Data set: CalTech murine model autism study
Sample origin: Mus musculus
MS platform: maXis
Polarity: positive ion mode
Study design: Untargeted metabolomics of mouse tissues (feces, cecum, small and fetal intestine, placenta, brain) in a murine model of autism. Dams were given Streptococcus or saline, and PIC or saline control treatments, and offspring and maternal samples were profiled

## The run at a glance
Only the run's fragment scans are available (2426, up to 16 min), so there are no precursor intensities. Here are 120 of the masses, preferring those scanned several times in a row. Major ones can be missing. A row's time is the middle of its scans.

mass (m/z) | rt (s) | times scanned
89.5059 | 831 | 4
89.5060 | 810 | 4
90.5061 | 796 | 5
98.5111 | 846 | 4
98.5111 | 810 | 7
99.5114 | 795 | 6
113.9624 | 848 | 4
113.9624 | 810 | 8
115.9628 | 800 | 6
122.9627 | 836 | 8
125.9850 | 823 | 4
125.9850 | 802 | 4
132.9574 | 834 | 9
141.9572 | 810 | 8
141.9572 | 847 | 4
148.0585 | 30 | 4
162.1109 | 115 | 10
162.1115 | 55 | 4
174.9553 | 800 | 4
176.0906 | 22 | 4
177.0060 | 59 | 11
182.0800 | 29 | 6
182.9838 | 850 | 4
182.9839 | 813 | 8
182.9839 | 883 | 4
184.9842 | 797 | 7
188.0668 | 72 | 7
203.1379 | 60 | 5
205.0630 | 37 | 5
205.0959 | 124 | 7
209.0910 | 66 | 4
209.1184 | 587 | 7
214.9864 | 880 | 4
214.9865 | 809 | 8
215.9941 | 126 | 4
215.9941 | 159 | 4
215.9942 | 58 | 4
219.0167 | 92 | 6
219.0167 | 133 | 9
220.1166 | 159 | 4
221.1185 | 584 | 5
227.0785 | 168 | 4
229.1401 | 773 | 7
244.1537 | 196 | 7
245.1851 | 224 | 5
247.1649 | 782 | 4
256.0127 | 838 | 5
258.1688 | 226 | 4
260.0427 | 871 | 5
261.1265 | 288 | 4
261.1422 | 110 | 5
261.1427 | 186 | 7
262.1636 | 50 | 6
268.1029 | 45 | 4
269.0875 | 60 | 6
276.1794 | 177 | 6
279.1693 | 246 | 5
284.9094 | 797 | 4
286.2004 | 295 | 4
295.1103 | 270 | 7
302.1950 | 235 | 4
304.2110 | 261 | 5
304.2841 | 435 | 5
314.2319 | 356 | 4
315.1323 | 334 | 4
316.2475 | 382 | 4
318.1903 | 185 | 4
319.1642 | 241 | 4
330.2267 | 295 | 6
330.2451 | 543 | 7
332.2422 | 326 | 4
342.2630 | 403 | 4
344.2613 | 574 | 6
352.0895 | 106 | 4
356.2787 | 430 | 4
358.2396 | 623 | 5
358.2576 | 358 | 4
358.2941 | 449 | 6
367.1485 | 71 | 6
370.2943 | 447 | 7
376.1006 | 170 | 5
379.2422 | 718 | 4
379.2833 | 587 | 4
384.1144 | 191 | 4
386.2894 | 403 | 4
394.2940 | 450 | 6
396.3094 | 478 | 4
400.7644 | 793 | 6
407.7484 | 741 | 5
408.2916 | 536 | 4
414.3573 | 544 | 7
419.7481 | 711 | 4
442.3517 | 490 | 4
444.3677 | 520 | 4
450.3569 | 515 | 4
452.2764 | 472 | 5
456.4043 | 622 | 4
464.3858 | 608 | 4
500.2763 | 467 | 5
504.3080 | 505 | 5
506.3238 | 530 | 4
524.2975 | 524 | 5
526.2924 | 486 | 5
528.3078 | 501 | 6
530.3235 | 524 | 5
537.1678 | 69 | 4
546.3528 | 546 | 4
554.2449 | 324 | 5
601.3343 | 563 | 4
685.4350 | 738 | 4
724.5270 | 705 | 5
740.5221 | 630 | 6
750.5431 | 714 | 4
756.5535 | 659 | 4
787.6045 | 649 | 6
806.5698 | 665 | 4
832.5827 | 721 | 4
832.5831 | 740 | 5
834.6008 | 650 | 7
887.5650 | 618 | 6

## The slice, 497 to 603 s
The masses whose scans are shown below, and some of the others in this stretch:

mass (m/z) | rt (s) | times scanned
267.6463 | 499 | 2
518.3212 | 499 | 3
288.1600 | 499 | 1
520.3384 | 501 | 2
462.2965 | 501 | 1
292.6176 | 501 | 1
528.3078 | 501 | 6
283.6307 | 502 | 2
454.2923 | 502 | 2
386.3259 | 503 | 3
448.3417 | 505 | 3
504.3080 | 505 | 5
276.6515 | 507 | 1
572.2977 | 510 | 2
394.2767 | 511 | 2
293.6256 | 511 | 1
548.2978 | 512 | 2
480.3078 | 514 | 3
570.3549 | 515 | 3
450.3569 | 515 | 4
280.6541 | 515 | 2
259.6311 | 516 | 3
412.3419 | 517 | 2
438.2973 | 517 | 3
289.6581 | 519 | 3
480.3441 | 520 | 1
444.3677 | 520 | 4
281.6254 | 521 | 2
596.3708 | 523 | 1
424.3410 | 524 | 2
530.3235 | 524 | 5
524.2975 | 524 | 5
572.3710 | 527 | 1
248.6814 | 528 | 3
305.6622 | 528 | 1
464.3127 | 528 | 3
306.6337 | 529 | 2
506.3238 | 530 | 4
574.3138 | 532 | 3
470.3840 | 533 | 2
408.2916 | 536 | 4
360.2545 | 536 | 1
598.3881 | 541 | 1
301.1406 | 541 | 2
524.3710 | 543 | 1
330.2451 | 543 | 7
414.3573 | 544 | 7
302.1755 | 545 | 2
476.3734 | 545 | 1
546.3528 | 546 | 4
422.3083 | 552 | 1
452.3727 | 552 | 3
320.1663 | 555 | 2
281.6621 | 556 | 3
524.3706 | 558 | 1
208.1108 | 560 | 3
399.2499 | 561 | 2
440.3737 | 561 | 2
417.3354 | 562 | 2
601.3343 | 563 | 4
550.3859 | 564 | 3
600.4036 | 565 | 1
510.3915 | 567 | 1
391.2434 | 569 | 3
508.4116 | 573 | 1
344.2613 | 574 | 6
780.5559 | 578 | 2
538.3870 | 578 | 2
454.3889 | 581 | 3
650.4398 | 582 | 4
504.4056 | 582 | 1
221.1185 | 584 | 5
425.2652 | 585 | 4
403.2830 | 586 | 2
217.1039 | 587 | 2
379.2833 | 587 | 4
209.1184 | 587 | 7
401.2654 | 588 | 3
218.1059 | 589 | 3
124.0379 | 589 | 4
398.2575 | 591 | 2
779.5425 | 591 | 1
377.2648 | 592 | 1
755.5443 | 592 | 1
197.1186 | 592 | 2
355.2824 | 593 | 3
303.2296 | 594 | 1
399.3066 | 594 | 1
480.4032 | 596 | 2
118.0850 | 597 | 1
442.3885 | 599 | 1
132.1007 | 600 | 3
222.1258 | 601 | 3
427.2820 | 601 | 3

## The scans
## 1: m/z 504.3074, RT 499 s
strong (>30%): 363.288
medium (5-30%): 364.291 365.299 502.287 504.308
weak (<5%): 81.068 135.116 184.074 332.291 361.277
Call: LPE 20:3, C25H46NO7P, [M+H]+; lysophosphatidylethanolamine by its class-specific fragments. Double-bond position and branching are not determined.
Fragment ions: 504.308 C25H47NO7P+ (precursor); 363.288 C23H39O3+ (loss of C2H8NO4P); 332.291 C22H38NO+ (loss of C3H9O6P)

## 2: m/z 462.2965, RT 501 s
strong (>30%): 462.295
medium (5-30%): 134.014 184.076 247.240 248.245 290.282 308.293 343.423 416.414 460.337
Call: Best ion formula, uncertain: C23H45NO6P+. A better scan would help confirm this.

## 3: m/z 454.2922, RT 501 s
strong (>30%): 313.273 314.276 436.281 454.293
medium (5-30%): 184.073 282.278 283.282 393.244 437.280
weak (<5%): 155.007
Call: The ion is C21H45NO7P+. Confidence 1.00. Class: Glycerophospholipids.
Fragment ions: 454.293 C21H45NO7P+ (precursor); 436.281 C21H43NO6P+ (loss of H2O); 313.273 C19H37O3+ (loss of C2H8NO4P); 282.278 C18H36NO+ (loss of C3H9O6P); 184.073 C5H15NO4P+

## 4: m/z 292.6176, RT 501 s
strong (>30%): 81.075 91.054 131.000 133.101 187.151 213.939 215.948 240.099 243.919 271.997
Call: By mass alone: 91.054 C7H7+. Possible markers: 91.054 (benzyl or tropylium). Formula: undetermined. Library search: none.

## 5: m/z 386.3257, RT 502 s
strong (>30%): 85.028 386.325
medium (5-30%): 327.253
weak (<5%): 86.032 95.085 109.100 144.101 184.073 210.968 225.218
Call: Level 3: CAR 15:0 | C22H43NO4 | [M+H]+.
Fragment ions: 386.325 C22H44NO4+ (precursor); 327.253 C19H35O4+ (loss of C3H9N); 144.101 C7H14NO2+; 85.028 C4H5O2+

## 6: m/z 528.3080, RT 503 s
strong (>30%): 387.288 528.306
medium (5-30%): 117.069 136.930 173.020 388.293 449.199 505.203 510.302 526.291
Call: Best ion formula, uncertain: C27H47NO7P+. Confidence 0.81. Class: Glycerophospholipids.
Fragment ions: 528.306 C27H47NO7P+ (precursor); 387.288 C25H39O3+ (loss of C2H8NO4P); 173.020 C3H10O6P+; 117.069 C9H9+

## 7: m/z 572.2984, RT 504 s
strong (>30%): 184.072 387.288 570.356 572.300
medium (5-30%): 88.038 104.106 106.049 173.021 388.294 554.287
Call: The ion is C28H47NO9P+. Confidence 0.95.
Fragment ions: 572.300 C28H47NO9P+ (precursor); 554.287 C28H45NO8P+ (loss of H2O); 387.288 C25H39O3+ (loss of C3H8NO6P); 184.072 C5H15NO4P+; 173.021 C3H10O6P+; 106.049 C3H8NO3+; 104.106 C5H14NO+; 88.038 C3H6NO2+

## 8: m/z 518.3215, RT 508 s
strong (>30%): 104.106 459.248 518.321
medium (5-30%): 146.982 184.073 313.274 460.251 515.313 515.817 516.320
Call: Likely the lipid LPC 16:0 (C24H50NO7P, [M+Na]+). Confidence 0.89.
Fragment ions: 518.321 C24H50NNaO7P+ (precursor); 459.248 C21H41NaO7P+ (loss of C3H9N); 146.982 C4H4O4P+; 104.106 C5H14NO+

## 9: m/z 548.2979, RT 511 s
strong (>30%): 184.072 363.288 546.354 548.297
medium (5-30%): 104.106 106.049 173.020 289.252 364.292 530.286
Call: The ion is C26H47NO9P+. Confidence 0.98. Class: Glycerophospholipids.
Fragment ions: 548.297 C26H47NO9P+ (precursor); 530.286 C26H45NO8P+ (loss of H2O); 363.288 C23H39O3+ (loss of C3H8NO6P); 289.252 C20H33O+; 184.072 C5H15NO4P+; 173.020 C3H10O6P+; 106.049 C3H8NO3+; 104.106 C5H14NO+

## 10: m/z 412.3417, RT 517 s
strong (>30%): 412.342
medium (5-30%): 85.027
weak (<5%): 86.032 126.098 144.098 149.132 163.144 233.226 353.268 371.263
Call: The ion is C24H46NO4+. Confidence 0.92.
Fragment ions: 412.342 C24H46NO4+ (precursor); 353.268 C21H37O4+ (loss of C3H9N); 233.226 C17H29+ (loss of C7H17NO4); 149.132 C11H17+; 85.027 C4H5O2+

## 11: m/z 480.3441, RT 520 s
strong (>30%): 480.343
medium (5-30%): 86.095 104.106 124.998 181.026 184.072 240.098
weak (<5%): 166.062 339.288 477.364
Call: C24H51NO6P+; most likely C24H50NO6P as [M+H]+. No structure assigned. Confidence 0.99. Class: Glycerophospholipids.
Fragment ions: 480.343 C24H51NO6P+ (precursor); 339.288 C21H39O3+; 240.098 C8H19NO5P+; 184.072 C5H15NO4P+; 181.026 C5H10O5P+; 166.062 C5H13NO3P+; 124.998 C2H6O4P+; 104.106 C5H14NO+; 86.095 C5H12N+

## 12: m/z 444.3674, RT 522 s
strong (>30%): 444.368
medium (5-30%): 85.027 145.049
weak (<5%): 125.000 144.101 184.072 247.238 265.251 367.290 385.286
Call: Lipid: CAR 18:0;O (C25H49NO5, [M+H]+).
Fragment ions: 444.368 C25H50NO5+ (precursor); 265.251 C18H33O+ (loss of C7H17NO4); 145.049 C6H9O4+; 144.101 C7H14NO2+; 85.027 C4H5O2+

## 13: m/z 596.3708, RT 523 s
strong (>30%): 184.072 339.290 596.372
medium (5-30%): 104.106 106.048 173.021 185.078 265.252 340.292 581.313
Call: Level 3: LPC 24:6 | C32H54NO7P | [M+H]+.
Fragment ions: 265.252 C18H33O+; 184.072 C5H15NO4P+; 106.048 C3H8NO3+; 104.106 C5H14NO+

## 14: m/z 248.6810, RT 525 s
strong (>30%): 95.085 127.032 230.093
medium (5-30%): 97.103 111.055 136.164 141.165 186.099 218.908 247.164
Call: Formula: undetermined. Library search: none.

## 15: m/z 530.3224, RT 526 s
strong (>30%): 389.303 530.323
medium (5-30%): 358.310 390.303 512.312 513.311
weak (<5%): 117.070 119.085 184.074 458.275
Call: The ion is C27H49NO7P+. Confidence 0.95. Class: Glycerophospholipids.
Fragment ions: 530.323 C27H49NO7P+ (precursor); 512.312 C27H47NO6P+ (loss of H2O); 389.303 C25H41O3+ (loss of C2H8NO4P); 358.310 C24H40NO+ (loss of C3H9O6P); 119.085 C9H11+; 117.070 C9H9+

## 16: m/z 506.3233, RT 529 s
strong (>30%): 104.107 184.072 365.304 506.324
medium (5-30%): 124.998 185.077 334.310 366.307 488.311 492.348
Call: The ion is C25H49NO7P+. Confidence 1.00.
Fragment ions: 506.324 C25H49NO7P+ (precursor); 488.311 C25H47NO6P+ (loss of H2O); 365.304 C23H41O3+ (loss of C2H8NO4P); 334.310 C22H40NO+ (loss of C3H9O6P); 184.072 C5H15NO4P+; 124.998 C2H6O4P+; 104.107 C5H14NO+

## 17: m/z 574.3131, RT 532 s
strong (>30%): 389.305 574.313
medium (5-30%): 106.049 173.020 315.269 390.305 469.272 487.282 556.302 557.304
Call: Lipid LPS 22:4 (C28H48NO9P, [M+H]+); chains and positions are not fixed. Confidence 0.93.
Fragment ions: 574.313 C28H49NO9P+ (precursor); 557.304 C28H48NO8P+•; 556.302 C28H47NO8P+ (loss of H2O); 469.272 C25H42O6P+ (loss of C3H7NO3); 389.305 C25H41O3+ (loss of C3H8NO6P); 173.020 C3H10O6P+; 106.049 C3H8NO3+

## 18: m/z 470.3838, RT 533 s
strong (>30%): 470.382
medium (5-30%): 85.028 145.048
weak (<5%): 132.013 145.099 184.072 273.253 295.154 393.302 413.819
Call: acylcarnitine; CAR 20:1;O; C27H51NO5; [M+H]+.
Fragment ions: 470.382 C27H52NO5+ (precursor); 145.099 C11H13+; 145.048 C6H9O4+; 85.028 C4H5O2+

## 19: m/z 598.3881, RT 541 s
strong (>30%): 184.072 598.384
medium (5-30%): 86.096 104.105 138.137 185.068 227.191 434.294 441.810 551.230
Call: lysophosphatidylcholine; LPC 24:5; C32H56NO7P; [M+H]+.
Fragment ions: 598.384 C32H57NO7P+ (precursor); 184.072 C5H15NO4P+; 104.105 C5H14NO+; 86.096 C5H12N+

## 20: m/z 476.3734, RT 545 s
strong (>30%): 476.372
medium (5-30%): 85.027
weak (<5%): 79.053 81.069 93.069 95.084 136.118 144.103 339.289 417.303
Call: The ion is C29H50NO4+. Confidence 0.95. Class: Fatty Acyls.
Fragment ions: 339.289 C21H39O3+ (loss of C8H11NO); 95.084 C7H11+; 93.069 C7H9+; 85.027 C4H5O2+; 81.069 C6H9+; 79.053 C6H7+

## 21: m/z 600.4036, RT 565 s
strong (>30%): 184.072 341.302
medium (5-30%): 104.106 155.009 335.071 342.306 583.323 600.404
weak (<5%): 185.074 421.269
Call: Lipid: LPC 24:4 (C32H58NO7P, [M+H]+).
Fragment ions: 600.404 C32H59NO7P+ (precursor); 341.302 C21H41O3+; 184.072 C5H15NO4P+; 155.009 C3H8O5P+; 104.106 C5H14NO+

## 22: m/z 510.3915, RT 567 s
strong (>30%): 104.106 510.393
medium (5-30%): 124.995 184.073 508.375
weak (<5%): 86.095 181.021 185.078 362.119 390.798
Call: Tentative: LPC O-18:0 (C26H56NO6P, [M+H]+). Compound class: ether lysophosphatidylcholine.
Fragment ions: 510.393 C26H57NO6P+ (precursor); 104.106 C5H14NO+

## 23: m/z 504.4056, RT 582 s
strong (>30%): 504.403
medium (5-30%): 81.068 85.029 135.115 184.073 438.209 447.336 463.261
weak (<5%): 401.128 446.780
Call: By mass alone: 85.029 C4H5O2+. Formula: undetermined. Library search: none.

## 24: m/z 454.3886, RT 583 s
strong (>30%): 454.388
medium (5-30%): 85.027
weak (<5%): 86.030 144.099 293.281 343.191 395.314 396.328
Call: The ion is C27H52NO4+. Confidence 1.00. Class: Fatty Acyls.
Fragment ions: 454.388 C27H52NO4+ (precursor); 395.314 C24H43O4+ (loss of C3H9N); 293.281 C20H37O+ (loss of C7H15NO3); 85.027 C4H5O2+

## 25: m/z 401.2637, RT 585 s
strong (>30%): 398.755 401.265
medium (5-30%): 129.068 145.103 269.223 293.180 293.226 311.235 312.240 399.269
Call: Best ion formula, uncertain: C23H38NaO4+. This ion alone may not settle the call.

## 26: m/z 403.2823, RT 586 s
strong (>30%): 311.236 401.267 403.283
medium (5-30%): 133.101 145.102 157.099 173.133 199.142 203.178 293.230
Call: Best ion formula, uncertain: C25H39O4+.

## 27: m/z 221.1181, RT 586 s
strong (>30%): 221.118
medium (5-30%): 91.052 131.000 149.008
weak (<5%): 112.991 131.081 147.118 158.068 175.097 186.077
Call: Losses from the precursor: C2H2O3 to 147.118. Formula: undetermined. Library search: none.

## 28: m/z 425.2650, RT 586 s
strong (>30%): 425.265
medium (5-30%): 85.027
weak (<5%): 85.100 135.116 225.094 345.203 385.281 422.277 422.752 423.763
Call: The ion is C25H38NaO4+. This ion alone may not settle the call. Confidence 0.90.
Fragment ions: 425.265 C25H38NaO4+ (precursor); 135.116 C10H15+; 85.100 C6H13+; 85.027 C4H5O2+

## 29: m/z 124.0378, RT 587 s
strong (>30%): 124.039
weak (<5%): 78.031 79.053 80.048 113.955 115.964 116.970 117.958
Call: Best ion formula, uncertain: C6H6NO2+.

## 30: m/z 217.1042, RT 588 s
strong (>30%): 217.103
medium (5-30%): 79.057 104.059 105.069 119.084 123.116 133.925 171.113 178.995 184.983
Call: By mass alone: 105.069 C8H9+. Formula: undetermined. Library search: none.

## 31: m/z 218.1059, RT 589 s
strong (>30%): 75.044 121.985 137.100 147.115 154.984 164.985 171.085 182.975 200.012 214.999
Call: Formula: undetermined. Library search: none.

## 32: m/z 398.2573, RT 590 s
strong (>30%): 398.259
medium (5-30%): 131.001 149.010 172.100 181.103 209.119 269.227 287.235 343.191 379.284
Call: Formula: undetermined. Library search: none.

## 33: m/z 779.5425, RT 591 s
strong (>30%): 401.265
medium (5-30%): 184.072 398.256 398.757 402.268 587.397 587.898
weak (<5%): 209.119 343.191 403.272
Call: A weak lead: MG 20:4, C23H38O4, [2M+Na]+. This ion alone may not settle the call. Confidence 0.53.

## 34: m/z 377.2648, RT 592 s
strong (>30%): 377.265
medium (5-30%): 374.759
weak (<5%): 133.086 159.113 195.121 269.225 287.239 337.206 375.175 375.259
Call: The ion is C21H38NaO4+. This ion alone may not settle the call.

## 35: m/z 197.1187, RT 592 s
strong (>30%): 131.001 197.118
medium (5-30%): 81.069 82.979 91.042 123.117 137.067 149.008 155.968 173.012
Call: Losses from the precursor: C2H2O3 to 123.117. By mass alone: 123.117 C9H15+. Formula: undetermined. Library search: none.

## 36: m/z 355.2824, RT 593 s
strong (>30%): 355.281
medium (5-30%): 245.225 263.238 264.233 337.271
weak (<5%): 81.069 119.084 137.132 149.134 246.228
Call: The ion is C21H39O4+.

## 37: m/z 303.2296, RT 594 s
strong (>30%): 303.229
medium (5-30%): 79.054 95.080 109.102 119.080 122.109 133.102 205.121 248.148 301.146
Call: Best ion formula, uncertain: C20H31O2+.

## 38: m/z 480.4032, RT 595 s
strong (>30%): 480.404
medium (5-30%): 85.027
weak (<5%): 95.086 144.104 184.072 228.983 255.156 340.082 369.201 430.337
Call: Best ion formula, uncertain: C29H54NO4+.

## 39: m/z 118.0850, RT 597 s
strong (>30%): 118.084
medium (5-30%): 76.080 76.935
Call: Best ion formula, uncertain: C5H12NO2+. A better scan would help confirm this.

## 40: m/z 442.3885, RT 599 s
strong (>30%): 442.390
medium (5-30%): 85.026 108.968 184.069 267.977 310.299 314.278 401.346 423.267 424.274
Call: Best ion formula, uncertain: C26H52NO4+.

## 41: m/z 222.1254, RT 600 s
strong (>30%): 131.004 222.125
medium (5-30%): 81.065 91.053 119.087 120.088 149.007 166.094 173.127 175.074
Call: By mass alone: 91.053 C7H7+. Possible markers: 91.053 (benzyl or tropylium). Formula: undetermined. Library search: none.

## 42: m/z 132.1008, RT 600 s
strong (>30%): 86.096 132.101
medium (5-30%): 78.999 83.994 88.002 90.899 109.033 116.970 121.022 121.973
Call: C6H14NO2+; most likely C6H13NO2 as [M+H]+. No structure assigned. Confidence 0.85. Class: Carboxylic acids and derivatives.
Ranked candidates for C6H13NO2 [M+H]+: Leucine, CC(C)CC(N)C(=O)O: 0.21; not listed: 0.79
Fragment ions: 132.101 C6H14NO2+ (precursor); 86.096 C5H12N+ (loss of CH2O2)

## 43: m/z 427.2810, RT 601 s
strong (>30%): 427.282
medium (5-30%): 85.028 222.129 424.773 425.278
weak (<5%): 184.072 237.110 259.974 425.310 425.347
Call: Best ion formula, uncertain: C25H40NaO4+. This ion alone may not settle the call.

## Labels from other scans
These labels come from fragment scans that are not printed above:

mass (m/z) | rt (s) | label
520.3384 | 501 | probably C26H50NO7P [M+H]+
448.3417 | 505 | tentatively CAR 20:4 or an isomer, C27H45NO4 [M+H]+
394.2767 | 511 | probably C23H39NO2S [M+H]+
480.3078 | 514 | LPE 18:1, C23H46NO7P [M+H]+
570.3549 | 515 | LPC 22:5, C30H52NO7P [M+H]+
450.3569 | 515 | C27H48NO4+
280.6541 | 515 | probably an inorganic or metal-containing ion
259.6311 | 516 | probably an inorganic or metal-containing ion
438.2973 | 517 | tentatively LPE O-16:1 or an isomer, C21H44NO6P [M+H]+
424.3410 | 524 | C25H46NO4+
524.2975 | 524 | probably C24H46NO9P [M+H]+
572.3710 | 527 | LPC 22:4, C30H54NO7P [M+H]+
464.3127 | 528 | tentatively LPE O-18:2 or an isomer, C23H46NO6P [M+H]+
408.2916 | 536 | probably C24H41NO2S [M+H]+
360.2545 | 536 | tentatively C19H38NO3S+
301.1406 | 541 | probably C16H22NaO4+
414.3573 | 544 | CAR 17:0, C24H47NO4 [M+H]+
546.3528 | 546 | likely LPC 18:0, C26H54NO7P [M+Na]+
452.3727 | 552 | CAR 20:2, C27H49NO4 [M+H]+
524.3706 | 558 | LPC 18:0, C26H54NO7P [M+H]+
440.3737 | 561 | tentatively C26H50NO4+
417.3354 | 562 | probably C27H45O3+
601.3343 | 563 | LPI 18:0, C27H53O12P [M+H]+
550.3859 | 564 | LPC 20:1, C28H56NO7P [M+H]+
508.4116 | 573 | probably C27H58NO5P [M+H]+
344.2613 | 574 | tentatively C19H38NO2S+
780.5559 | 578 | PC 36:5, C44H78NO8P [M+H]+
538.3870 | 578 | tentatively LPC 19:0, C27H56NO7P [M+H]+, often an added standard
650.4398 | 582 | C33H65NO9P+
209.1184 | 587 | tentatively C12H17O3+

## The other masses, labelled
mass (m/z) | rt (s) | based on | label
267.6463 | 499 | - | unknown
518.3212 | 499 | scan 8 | likely LPC 16:0, C24H50NO7P [M+Na]+
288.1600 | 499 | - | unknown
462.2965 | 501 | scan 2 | tentatively C23H45NO6P+
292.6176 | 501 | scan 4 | unknown
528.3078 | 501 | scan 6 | tentatively C27H47NO7P+
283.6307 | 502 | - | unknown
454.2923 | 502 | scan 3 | C21H45NO7P+
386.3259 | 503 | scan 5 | CAR 15:0, C22H43NO4 [M+H]+
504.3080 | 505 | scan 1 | LPE 20:3, C25H46NO7P [M+H]+
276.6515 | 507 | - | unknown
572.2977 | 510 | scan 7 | C28H47NO9P+
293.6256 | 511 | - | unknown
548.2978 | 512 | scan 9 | C26H47NO9P+
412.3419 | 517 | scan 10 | C24H46NO4+
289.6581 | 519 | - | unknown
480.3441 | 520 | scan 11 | probably C24H50NO6P [M+H]+
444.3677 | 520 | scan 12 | CAR 18:0;O, C25H49NO5 [M+H]+
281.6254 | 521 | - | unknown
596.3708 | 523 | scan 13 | LPC 24:6, C32H54NO7P [M+H]+
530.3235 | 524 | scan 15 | C27H49NO7P+
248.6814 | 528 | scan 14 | unknown
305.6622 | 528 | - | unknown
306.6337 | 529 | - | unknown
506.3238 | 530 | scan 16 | C25H49NO7P+
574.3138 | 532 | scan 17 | LPS 22:4, C28H48NO9P [M+H]+
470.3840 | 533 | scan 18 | CAR 20:1;O, C27H51NO5 [M+H]+
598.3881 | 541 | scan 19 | LPC 24:5, C32H56NO7P [M+H]+
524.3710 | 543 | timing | probably [M+H]+ of the molecule that gives 546.3528 (likely LPC 18:0)
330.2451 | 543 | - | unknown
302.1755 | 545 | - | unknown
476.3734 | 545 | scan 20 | C29H50NO4+
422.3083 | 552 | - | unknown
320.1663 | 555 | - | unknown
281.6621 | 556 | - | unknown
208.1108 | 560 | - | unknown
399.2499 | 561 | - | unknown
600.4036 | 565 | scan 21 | LPC 24:4, C32H58NO7P [M+H]+
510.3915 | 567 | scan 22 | tentatively LPC O-18:0 or an isomer, C26H56NO6P [M+H]+
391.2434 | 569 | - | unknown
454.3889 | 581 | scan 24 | C27H52NO4+
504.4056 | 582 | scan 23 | unknown
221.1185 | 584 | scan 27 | unknown
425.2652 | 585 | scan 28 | probably C25H38NaO4+
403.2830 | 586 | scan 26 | tentatively C25H39O4+
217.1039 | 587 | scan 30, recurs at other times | unknown (perhaps background, or a peak's tail)
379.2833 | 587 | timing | probably [M+H]+ of the molecule that gives 779.5425 (tentatively MG 20:4)
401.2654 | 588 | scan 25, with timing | probably [M+Na]+ of the molecule that gives 779.5425 (tentatively MG 20:4)
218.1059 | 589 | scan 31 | unknown
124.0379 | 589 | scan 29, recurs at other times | tentatively C6H6NO2+ (perhaps background, or a peak's tail)
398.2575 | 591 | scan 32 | unknown
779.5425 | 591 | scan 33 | tentatively MG 20:4, C23H38O4 [2M+Na]+
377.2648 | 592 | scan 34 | probably C21H38NaO4+
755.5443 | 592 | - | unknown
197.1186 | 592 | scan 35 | unknown
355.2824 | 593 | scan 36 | probably C21H39O4+
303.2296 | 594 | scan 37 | tentatively C20H31O2+
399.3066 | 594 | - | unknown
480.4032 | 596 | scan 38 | tentatively C29H54NO4+
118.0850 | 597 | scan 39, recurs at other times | tentatively C5H12NO2+ (perhaps background, or a peak's tail)
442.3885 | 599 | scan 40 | tentatively C26H52NO4+
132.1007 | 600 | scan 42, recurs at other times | probably C6H13NO2 [M+H]+ (perhaps background, or a peak's tail)
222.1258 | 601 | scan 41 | unknown
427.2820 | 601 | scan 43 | tentatively C25H40NaO4+

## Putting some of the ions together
- At 546 s, 2 masses probably come from one molecule, likely LPC 18:0 (C26H54NO7P): 546.3528 [M+Na]+ and 524.3710 [M+H]+.
- At 591 s, 3 masses probably come from one molecule, tentatively MG 20:4 (C23H38O4): 779.5425 [2M+Na]+, 379.2833 [M+H]+ and 401.2654 [M+Na]+.